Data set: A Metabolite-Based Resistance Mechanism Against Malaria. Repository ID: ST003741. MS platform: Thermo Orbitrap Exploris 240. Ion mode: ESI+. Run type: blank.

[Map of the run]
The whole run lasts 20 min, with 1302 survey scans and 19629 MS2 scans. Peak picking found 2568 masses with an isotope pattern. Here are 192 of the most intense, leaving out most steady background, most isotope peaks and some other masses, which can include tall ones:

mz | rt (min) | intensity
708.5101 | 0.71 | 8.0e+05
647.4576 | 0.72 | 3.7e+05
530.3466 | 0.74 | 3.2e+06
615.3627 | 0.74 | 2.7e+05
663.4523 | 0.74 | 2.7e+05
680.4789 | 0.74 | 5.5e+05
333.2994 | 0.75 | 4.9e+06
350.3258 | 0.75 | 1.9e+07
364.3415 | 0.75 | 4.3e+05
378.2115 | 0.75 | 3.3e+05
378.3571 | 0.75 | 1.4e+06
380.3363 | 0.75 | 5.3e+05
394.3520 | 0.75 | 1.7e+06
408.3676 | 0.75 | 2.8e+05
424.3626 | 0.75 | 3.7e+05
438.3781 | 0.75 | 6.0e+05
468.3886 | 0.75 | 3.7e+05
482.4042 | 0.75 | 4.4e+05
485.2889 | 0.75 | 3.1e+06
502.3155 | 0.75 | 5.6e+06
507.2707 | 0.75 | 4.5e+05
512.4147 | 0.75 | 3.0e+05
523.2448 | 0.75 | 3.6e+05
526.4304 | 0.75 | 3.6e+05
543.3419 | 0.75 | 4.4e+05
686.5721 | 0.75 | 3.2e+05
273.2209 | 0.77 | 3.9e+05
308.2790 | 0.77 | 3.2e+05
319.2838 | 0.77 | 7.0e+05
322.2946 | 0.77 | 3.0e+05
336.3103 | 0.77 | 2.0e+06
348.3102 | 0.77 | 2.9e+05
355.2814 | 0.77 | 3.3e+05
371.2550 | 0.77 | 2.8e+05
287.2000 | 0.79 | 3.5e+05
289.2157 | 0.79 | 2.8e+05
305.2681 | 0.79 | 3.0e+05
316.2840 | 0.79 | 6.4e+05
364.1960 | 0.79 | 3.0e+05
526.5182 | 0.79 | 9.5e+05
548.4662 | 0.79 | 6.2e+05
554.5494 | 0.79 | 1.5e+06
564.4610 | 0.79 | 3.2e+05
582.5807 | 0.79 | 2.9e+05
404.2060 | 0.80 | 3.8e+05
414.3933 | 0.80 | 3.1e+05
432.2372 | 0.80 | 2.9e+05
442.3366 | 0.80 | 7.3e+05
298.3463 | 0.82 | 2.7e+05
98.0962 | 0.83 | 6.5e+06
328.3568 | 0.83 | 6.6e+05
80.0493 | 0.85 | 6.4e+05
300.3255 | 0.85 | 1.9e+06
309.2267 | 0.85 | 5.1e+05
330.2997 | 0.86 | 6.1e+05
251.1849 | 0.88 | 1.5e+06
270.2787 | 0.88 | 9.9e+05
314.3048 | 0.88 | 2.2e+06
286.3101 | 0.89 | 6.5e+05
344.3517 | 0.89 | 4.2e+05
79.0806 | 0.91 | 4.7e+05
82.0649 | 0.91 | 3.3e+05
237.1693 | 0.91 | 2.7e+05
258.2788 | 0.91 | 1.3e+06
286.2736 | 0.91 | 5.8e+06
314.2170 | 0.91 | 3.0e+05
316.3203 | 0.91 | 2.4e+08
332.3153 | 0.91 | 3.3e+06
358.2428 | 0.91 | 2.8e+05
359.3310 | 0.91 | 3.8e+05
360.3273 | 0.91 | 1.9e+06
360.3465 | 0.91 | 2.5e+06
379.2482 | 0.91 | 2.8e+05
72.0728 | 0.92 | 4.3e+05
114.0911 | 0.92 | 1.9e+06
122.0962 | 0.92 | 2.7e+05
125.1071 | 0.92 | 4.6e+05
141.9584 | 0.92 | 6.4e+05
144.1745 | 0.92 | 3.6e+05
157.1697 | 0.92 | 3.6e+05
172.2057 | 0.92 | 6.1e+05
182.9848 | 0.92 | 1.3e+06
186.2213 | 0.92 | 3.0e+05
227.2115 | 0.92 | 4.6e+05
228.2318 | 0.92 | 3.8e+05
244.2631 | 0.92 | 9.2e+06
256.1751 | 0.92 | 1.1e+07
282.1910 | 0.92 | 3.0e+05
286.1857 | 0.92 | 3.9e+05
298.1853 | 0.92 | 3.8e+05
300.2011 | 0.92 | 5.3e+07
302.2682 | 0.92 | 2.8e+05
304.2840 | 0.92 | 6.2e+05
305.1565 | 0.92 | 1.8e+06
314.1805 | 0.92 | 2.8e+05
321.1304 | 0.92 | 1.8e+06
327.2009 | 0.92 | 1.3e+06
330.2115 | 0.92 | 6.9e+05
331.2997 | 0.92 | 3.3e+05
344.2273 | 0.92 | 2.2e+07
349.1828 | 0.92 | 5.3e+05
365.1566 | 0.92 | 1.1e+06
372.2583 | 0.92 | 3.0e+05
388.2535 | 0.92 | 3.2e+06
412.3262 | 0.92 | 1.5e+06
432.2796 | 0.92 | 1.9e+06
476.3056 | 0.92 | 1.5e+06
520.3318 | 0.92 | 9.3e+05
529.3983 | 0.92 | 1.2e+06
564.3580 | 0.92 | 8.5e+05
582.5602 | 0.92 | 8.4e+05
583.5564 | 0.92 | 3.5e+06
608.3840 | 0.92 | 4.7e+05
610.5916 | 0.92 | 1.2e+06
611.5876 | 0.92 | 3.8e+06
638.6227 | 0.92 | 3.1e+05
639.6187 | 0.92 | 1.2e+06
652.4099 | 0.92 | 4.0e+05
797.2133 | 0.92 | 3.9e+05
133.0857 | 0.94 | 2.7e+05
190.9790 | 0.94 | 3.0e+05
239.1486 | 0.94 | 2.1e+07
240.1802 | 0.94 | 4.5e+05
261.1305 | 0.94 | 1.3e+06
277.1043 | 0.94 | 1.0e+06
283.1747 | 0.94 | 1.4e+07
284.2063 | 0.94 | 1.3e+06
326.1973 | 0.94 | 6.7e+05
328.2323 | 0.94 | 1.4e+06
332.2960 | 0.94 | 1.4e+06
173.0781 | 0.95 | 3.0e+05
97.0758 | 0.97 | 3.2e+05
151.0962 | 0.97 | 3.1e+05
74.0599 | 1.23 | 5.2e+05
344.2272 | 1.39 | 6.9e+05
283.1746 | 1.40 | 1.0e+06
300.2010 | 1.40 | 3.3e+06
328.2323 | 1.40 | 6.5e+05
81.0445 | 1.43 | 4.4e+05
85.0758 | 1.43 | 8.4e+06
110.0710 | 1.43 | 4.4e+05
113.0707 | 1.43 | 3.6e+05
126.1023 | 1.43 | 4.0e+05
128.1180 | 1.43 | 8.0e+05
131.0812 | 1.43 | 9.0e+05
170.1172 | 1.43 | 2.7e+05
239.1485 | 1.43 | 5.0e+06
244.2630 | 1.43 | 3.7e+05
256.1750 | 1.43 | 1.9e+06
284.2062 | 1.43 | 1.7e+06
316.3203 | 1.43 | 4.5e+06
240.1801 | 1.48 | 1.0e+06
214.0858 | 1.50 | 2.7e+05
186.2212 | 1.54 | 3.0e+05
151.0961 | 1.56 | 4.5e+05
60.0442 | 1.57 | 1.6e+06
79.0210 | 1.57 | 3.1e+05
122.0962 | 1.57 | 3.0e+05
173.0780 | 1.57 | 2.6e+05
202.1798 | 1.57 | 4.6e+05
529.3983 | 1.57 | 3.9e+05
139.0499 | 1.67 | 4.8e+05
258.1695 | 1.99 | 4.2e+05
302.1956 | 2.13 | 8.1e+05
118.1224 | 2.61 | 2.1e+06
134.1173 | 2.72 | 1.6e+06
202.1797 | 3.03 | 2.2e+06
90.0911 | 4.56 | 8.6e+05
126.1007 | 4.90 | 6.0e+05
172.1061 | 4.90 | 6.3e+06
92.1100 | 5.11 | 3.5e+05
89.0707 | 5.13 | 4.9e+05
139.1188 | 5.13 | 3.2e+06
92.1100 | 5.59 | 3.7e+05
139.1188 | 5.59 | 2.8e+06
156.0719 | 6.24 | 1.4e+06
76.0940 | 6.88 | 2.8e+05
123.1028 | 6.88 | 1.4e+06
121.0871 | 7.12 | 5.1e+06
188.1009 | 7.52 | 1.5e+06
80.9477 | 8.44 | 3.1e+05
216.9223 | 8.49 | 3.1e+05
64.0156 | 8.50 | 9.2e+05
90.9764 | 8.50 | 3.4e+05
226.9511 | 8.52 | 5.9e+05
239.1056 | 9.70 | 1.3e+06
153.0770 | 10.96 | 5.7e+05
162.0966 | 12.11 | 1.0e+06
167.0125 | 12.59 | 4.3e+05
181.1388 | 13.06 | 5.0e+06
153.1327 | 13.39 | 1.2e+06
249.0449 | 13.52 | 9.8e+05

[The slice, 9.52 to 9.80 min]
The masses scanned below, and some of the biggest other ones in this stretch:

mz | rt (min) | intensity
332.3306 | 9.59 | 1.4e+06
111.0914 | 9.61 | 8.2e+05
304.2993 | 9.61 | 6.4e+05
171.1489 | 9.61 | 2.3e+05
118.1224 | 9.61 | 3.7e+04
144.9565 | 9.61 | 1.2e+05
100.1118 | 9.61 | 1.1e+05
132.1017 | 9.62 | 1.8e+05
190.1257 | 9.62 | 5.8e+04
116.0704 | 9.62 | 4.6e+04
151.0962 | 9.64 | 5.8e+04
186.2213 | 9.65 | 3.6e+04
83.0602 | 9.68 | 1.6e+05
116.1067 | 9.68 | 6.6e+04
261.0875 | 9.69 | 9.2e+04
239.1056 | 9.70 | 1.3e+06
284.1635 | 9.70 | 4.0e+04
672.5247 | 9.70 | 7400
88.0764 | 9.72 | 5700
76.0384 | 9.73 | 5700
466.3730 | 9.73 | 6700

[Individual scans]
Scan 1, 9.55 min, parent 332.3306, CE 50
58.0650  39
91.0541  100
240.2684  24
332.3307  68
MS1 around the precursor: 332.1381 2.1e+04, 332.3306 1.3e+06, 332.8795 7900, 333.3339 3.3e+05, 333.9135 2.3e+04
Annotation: Benzyl-dimethyl-tetradecylammonium, CCCCCCCCCCCCCC[N+](C)(C)Cc1ccccc1 or a close isomer (C23H42N, [M]+). Likely class: Benzene and substituted derivatives.
Annotated peaks: 332.3307 C23H42N+ (precursor); 240.2684 C16H34N+ (loss of C7H8); 91.0541 C7H7+; 58.0650 C3H8N+

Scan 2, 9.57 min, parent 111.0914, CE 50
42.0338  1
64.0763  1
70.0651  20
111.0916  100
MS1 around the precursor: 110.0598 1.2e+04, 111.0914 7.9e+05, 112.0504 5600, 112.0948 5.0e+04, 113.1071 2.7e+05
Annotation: Composition C6H11N2+; not identified further.
Annotated peaks: 111.0916 C6H11N2+ (precursor); 70.0651 C4H8N+ (loss of C2H3N); 42.0338 C2H4N+ (loss of C4H7N)

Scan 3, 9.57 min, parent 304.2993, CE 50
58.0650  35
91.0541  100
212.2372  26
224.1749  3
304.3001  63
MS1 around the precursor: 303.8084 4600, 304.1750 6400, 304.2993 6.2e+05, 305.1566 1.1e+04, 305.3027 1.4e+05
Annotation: Benzododecinium, CCCCCCCCCCCC[N+](C)(C)Cc1ccccc1 or a close isomer (C21H38N, [M]+). Likely class: Benzene and substituted derivatives.
Annotated peaks: 304.3001 C21H38N+ (precursor); 212.2372 C14H30N+ (loss of C7H8); 91.0541 C7H7+; 58.0650 C3H8N+

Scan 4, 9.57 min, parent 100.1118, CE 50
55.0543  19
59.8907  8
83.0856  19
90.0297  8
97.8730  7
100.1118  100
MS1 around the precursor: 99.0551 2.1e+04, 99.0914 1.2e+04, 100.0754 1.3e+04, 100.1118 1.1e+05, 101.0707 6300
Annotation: Composition C6H14N+; not identified further.
Annotated peaks: 100.1118 C6H14N+ (precursor); 83.0856 C6H11+ (loss of NH3); 55.0543 C4H7+ (loss of C2H7N)

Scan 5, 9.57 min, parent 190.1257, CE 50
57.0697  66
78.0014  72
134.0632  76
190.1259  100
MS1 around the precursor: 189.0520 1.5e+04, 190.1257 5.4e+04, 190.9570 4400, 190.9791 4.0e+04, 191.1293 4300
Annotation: Likely formula C9H19NOS ([M+H]+, ion C9H20NOS+).
Annotated peaks: 190.1259 C9H20NOS+ (precursor); 134.0632 C5H12NOS+ (loss of C4H8); 78.0014 CH4NOS+; 57.0697 C4H9+

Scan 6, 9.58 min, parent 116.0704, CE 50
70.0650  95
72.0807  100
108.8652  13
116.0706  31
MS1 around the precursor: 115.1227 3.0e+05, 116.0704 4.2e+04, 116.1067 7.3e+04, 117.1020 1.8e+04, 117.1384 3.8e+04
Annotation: Composition C5H10NO2+; not identified further.
Chance of each structure for C5H9NO2 [M+H]+: 3-amino-4,4-dimethyloxetan-2-one, CC1(C)OC(=O)C1N (12%); Proline, O=C(O)C1CCCN1 (5%); 4-methyl-3-(methylamino)oxetan-2-one, CNC1C(=O)OC1C (in silico) (5%); something else (78%)
Annotated peaks: 116.0706 C5H10NO2+ (precursor); 72.0807 C4H10N+ (loss of CO2); 70.0650 C4H8N+ (loss of CH2O2)

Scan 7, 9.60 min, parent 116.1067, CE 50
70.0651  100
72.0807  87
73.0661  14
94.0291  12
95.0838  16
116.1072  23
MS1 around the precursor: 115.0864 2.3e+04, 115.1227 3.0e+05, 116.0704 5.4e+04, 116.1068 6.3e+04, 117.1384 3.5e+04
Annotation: Composition C6H14NO+; not identified further.
Annotated peaks: 116.1072 C6H14NO+ (precursor); 72.0807 C4H10N+ (loss of C2H4O); 70.0651 C4H8N+ (loss of C2H6O)

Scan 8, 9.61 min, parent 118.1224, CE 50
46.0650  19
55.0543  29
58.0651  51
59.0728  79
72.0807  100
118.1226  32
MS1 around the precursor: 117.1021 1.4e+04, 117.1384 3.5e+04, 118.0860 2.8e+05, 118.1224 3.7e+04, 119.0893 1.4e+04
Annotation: Composition C6H16NO+; not identified further. Likely class: Organonitrogen compounds.
Chance of each structure for C6H16NO [M]+: 2-methylcholine, CC(O)C[N+](C)(C)C (10%); something else (90%)
Annotated peaks: 118.1226 C6H16NO+ (precursor); 72.0807 C4H10N+ (loss of C2H6O); 58.0651 C3H8N+ (loss of C3H8O); 55.0543 C4H7+; 46.0650 C2H8N+ (loss of C4H8O)

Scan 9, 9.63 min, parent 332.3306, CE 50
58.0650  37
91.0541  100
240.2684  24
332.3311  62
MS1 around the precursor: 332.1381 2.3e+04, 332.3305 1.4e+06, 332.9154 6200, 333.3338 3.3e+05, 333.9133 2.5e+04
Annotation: Benzyl-dimethyl-tetradecylammonium, CCCCCCCCCCCCCC[N+](C)(C)Cc1ccccc1 or a close isomer (C23H42N, [M]+). Likely class: Benzene and substituted derivatives.
Annotated peaks: 332.3311 C23H42N+ (precursor); 240.2684 C16H34N+ (loss of C7H8); 91.0541 C7H7+; 58.0650 C3H8N+

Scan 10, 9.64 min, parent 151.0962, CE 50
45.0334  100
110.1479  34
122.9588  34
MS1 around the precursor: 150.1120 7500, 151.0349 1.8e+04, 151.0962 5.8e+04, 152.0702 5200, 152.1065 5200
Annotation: Composition C6H15O4+; not identified further.
Chance of each structure for C6H14O4 [M+H]+: Triethylene glycol, OCCOCCOCCO (25%); 2,4-dimethoxybutane-1,3-diol, COCC(O)C(CO)OC (4%); something else (71%)
Annotated peaks: 45.0334 C2H5O+

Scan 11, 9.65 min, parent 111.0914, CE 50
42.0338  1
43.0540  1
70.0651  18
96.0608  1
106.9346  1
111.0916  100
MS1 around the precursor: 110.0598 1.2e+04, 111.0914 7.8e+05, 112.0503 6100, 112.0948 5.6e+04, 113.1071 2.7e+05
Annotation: Composition C6H11N2+; not identified further.
Annotated peaks: 111.0916 C6H11N2+ (precursor); 70.0651 C4H8N+ (loss of C2H3N); 42.0338 C2H4N+ (loss of C4H7N)

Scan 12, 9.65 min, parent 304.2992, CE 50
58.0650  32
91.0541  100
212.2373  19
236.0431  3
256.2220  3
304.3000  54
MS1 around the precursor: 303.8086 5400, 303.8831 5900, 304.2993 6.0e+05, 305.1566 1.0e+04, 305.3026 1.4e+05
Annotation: Benzododecinium, CCCCCCCCCCCC[N+](C)(C)Cc1ccccc1 or a close isomer (C21H38N, [M]+). Likely class: Benzene and substituted derivatives.
Annotated peaks: 304.3000 C21H38N+ (precursor); 212.2373 C14H30N+ (loss of C7H8); 91.0541 C7H7+; 58.0650 C3H8N+

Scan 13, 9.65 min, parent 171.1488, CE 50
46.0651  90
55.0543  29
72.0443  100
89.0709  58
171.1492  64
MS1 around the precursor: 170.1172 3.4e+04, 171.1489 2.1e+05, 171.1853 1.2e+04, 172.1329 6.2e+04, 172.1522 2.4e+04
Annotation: Best structure, with high confidence: 3-Cyclohexyl-1,1-dimethylurea, CN(C)C(=O)NC1CCCCC1 (C9H18N2O, [M+H]+). Likely class: Organic carbonic acids and derivatives.
Chance of each structure for C9H18N2O [M+H]+: 3-Cyclohexyl-1,1-dimethylurea, CN(C)C(=O)NC1CCCCC1 (92%); something else (8%)
Annotated peaks: 171.1492 C9H19N2O+ (precursor); 89.0709 C3H9N2O+ (loss of C6H10); 72.0443 C3H6NO+ (loss of C6H13N); 55.0543 C4H7+; 46.0651 C2H8N+

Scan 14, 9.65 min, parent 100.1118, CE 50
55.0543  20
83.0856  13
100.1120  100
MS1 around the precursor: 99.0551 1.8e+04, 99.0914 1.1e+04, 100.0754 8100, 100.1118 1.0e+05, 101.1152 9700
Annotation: Composition C6H14N+; not identified further.
Annotated peaks: 100.1120 C6H14N+ (precursor); 83.0856 C6H11+ (loss of NH3); 55.0543 C4H7+ (loss of C2H7N)

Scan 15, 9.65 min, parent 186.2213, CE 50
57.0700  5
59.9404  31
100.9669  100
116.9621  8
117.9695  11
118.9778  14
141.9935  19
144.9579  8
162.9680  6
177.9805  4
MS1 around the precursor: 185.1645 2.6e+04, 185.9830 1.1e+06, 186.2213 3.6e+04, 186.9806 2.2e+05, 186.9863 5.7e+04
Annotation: Ion formula probably C12H28N+. The call may need more than this one scan. Much of the strong signal is not assigned to this ion. The spectrum may be mixed.

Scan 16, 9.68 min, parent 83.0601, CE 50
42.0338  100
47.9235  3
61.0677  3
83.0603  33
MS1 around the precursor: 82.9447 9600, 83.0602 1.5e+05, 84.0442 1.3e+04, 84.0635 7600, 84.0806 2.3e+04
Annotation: Composition C4H7N2+; not identified further.
Annotated peaks: 83.0603 C4H7N2+ (precursor); 42.0338 C2H4N+ (loss of C2H3N)

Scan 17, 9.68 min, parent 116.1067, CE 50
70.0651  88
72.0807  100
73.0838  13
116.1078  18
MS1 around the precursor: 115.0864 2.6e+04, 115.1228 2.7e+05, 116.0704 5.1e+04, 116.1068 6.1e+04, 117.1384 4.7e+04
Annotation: Composition C6H14NO+; not identified further.
Annotated peaks: 116.1078 C6H14NO+ (precursor); 72.0807 C4H10N+ (loss of C2H4O); 70.0651 C4H8N+ (loss of C2H6O)

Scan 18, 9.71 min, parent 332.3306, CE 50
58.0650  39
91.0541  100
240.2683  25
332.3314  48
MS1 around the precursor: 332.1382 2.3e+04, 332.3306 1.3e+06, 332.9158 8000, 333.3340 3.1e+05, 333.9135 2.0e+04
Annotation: Composition C23H42N+; not identified further. Likely class: Benzene and substituted derivatives.
Annotated peaks: 332.3314 C23H42N+ (precursor); 240.2683 C16H34N+ (loss of C7H8); 91.0541 C7H7+; 58.0650 C3H8N+

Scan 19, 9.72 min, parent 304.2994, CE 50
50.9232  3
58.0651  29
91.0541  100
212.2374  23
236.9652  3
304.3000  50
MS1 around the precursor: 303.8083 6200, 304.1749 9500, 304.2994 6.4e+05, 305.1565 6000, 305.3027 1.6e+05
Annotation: Composition C21H38N+; not identified further. Likely class: Benzene and substituted derivatives.
Annotated peaks: 304.3000 C21H38N+ (precursor); 212.2374 C14H30N+ (loss of C7H8); 91.0541 C7H7+; 58.0651 C3H8N+

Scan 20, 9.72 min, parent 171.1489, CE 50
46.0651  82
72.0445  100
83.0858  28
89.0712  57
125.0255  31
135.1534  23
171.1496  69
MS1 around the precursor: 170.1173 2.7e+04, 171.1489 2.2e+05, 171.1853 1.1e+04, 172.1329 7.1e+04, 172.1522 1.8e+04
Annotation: [M+H]+ of C9H18N2O, probably 3-Cyclohexyl-1,1-dimethylurea, CN(C)C(=O)NC1CCCCC1. Likely class: Organic carbonic acids and derivatives.
Chance of each structure for C9H18N2O [M+H]+: 3-Cyclohexyl-1,1-dimethylurea, CN(C)C(=O)NC1CCCCC1 (90%); something else (10%)
Annotated peaks: 171.1496 C9H19N2O+ (precursor); 89.0712 C3H9N2O+ (loss of C6H10); 83.0858 C6H11+ from *C1CCCCC1; 72.0445 C3H6NO+ (loss of C6H13N); 46.0651 C2H8N+

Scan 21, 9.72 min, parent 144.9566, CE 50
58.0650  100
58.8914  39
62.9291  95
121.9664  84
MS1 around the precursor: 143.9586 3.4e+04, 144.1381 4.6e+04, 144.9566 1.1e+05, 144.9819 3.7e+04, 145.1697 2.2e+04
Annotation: Reads as inorganic or metal-containing ion.

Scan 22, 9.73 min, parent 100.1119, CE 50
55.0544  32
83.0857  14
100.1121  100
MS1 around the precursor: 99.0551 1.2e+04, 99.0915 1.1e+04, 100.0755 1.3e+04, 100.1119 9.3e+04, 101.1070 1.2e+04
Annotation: Composition C6H14N+; not identified further.
Annotated peaks: 100.1121 C6H14N+ (precursor); 83.0857 C6H11+ (loss of NH3); 55.0544 C4H7+ (loss of C2H7N)

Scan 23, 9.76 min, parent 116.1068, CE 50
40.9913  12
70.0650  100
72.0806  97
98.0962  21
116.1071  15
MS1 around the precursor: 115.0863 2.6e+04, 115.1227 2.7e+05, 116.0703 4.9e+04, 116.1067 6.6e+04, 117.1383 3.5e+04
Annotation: Composition C6H14NO+; not identified further.
Annotated peaks: 116.1071 C6H14NO+ (precursor); 98.0962 C6H12N+ (loss of H2O); 72.0806 C4H10N+ (loss of C2H4O); 70.0650 C4H8N+ (loss of C2H6O)

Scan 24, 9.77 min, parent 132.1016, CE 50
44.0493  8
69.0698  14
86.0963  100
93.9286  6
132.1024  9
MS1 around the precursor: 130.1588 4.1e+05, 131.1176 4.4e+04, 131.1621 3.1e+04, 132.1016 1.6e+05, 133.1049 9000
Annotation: Likely Leucine, CC(C)CC(N)C(=O)O or a close isomer (C6H13NO2, [M+H]+). Likely class: Carboxylic acids and derivatives.
Annotated peaks: 132.1024 C6H14NO2+ (precursor); 86.0963 C5H12N+ (loss of CH2O2); 69.0698 C5H9+ (loss of CH5NO2); 44.0493 C2H6N+ (loss of C4H8O2)

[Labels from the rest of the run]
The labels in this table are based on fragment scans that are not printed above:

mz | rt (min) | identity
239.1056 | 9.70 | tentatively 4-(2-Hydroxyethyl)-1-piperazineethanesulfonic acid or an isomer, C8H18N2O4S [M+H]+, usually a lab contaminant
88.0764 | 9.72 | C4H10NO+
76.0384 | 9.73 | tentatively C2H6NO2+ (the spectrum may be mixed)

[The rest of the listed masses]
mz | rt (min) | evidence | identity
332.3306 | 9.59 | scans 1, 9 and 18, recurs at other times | Benzyl-dimethyl-tetradecylammonium or an isomer, C23H42N [M]+, usually a lab contaminant (perhaps background, or a peak's tail)
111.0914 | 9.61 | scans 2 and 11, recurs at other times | C6H11N2+ (perhaps background, or a peak's tail)
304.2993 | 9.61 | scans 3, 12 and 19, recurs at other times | Benzododecinium or an isomer, C21H38N [M]+, usually a lab contaminant (perhaps background, or a peak's tail)
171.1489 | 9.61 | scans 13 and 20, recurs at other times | 3-Cyclohexyl-1,1-dimethylurea, C9H18N2O [M+H]+ (perhaps background, or a peak's tail)
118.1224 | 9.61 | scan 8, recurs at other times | C6H16NO+ (perhaps background, or a peak's tail)
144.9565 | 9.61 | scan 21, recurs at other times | probably an inorganic or metal-containing ion (perhaps background, or a peak's tail)
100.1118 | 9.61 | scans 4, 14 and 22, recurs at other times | C6H14N+ (perhaps background, or a peak's tail)
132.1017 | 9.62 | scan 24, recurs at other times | likely Leucine or an isomer, C6H13NO2 [M+H]+ (perhaps background, or a peak's tail)
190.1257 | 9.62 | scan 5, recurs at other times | probably C9H19NOS [M+H]+ (perhaps background, or a peak's tail)
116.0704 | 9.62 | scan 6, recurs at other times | C5H10NO2+ (perhaps background, or a peak's tail)
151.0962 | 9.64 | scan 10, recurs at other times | C6H15O4+ (perhaps background, or a peak's tail)
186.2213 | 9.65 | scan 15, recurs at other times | tentatively C12H28N+ (the spectrum may be mixed) (perhaps background, or a peak's tail)
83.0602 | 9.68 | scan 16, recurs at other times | C4H7N2+ (perhaps background, or a peak's tail)
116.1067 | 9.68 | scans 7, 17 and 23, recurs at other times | C6H14NO+ (perhaps background, or a peak's tail)
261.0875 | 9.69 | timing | probably [M+Na]+ of the molecule that gives 239.1056 (C8H18N2O4S), usually a lab contaminant
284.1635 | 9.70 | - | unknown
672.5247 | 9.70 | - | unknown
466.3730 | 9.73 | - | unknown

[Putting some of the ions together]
- At 9.70 min, 2 masses probably come from one molecule, tentatively 4-(2-Hydroxyethyl)-1-piperazineethanesulfonic acid or an isomer (C8H18N2O4S), usually a lab contaminant: 239.1056 [M+H]+ and 261.0875 [M+Na]+.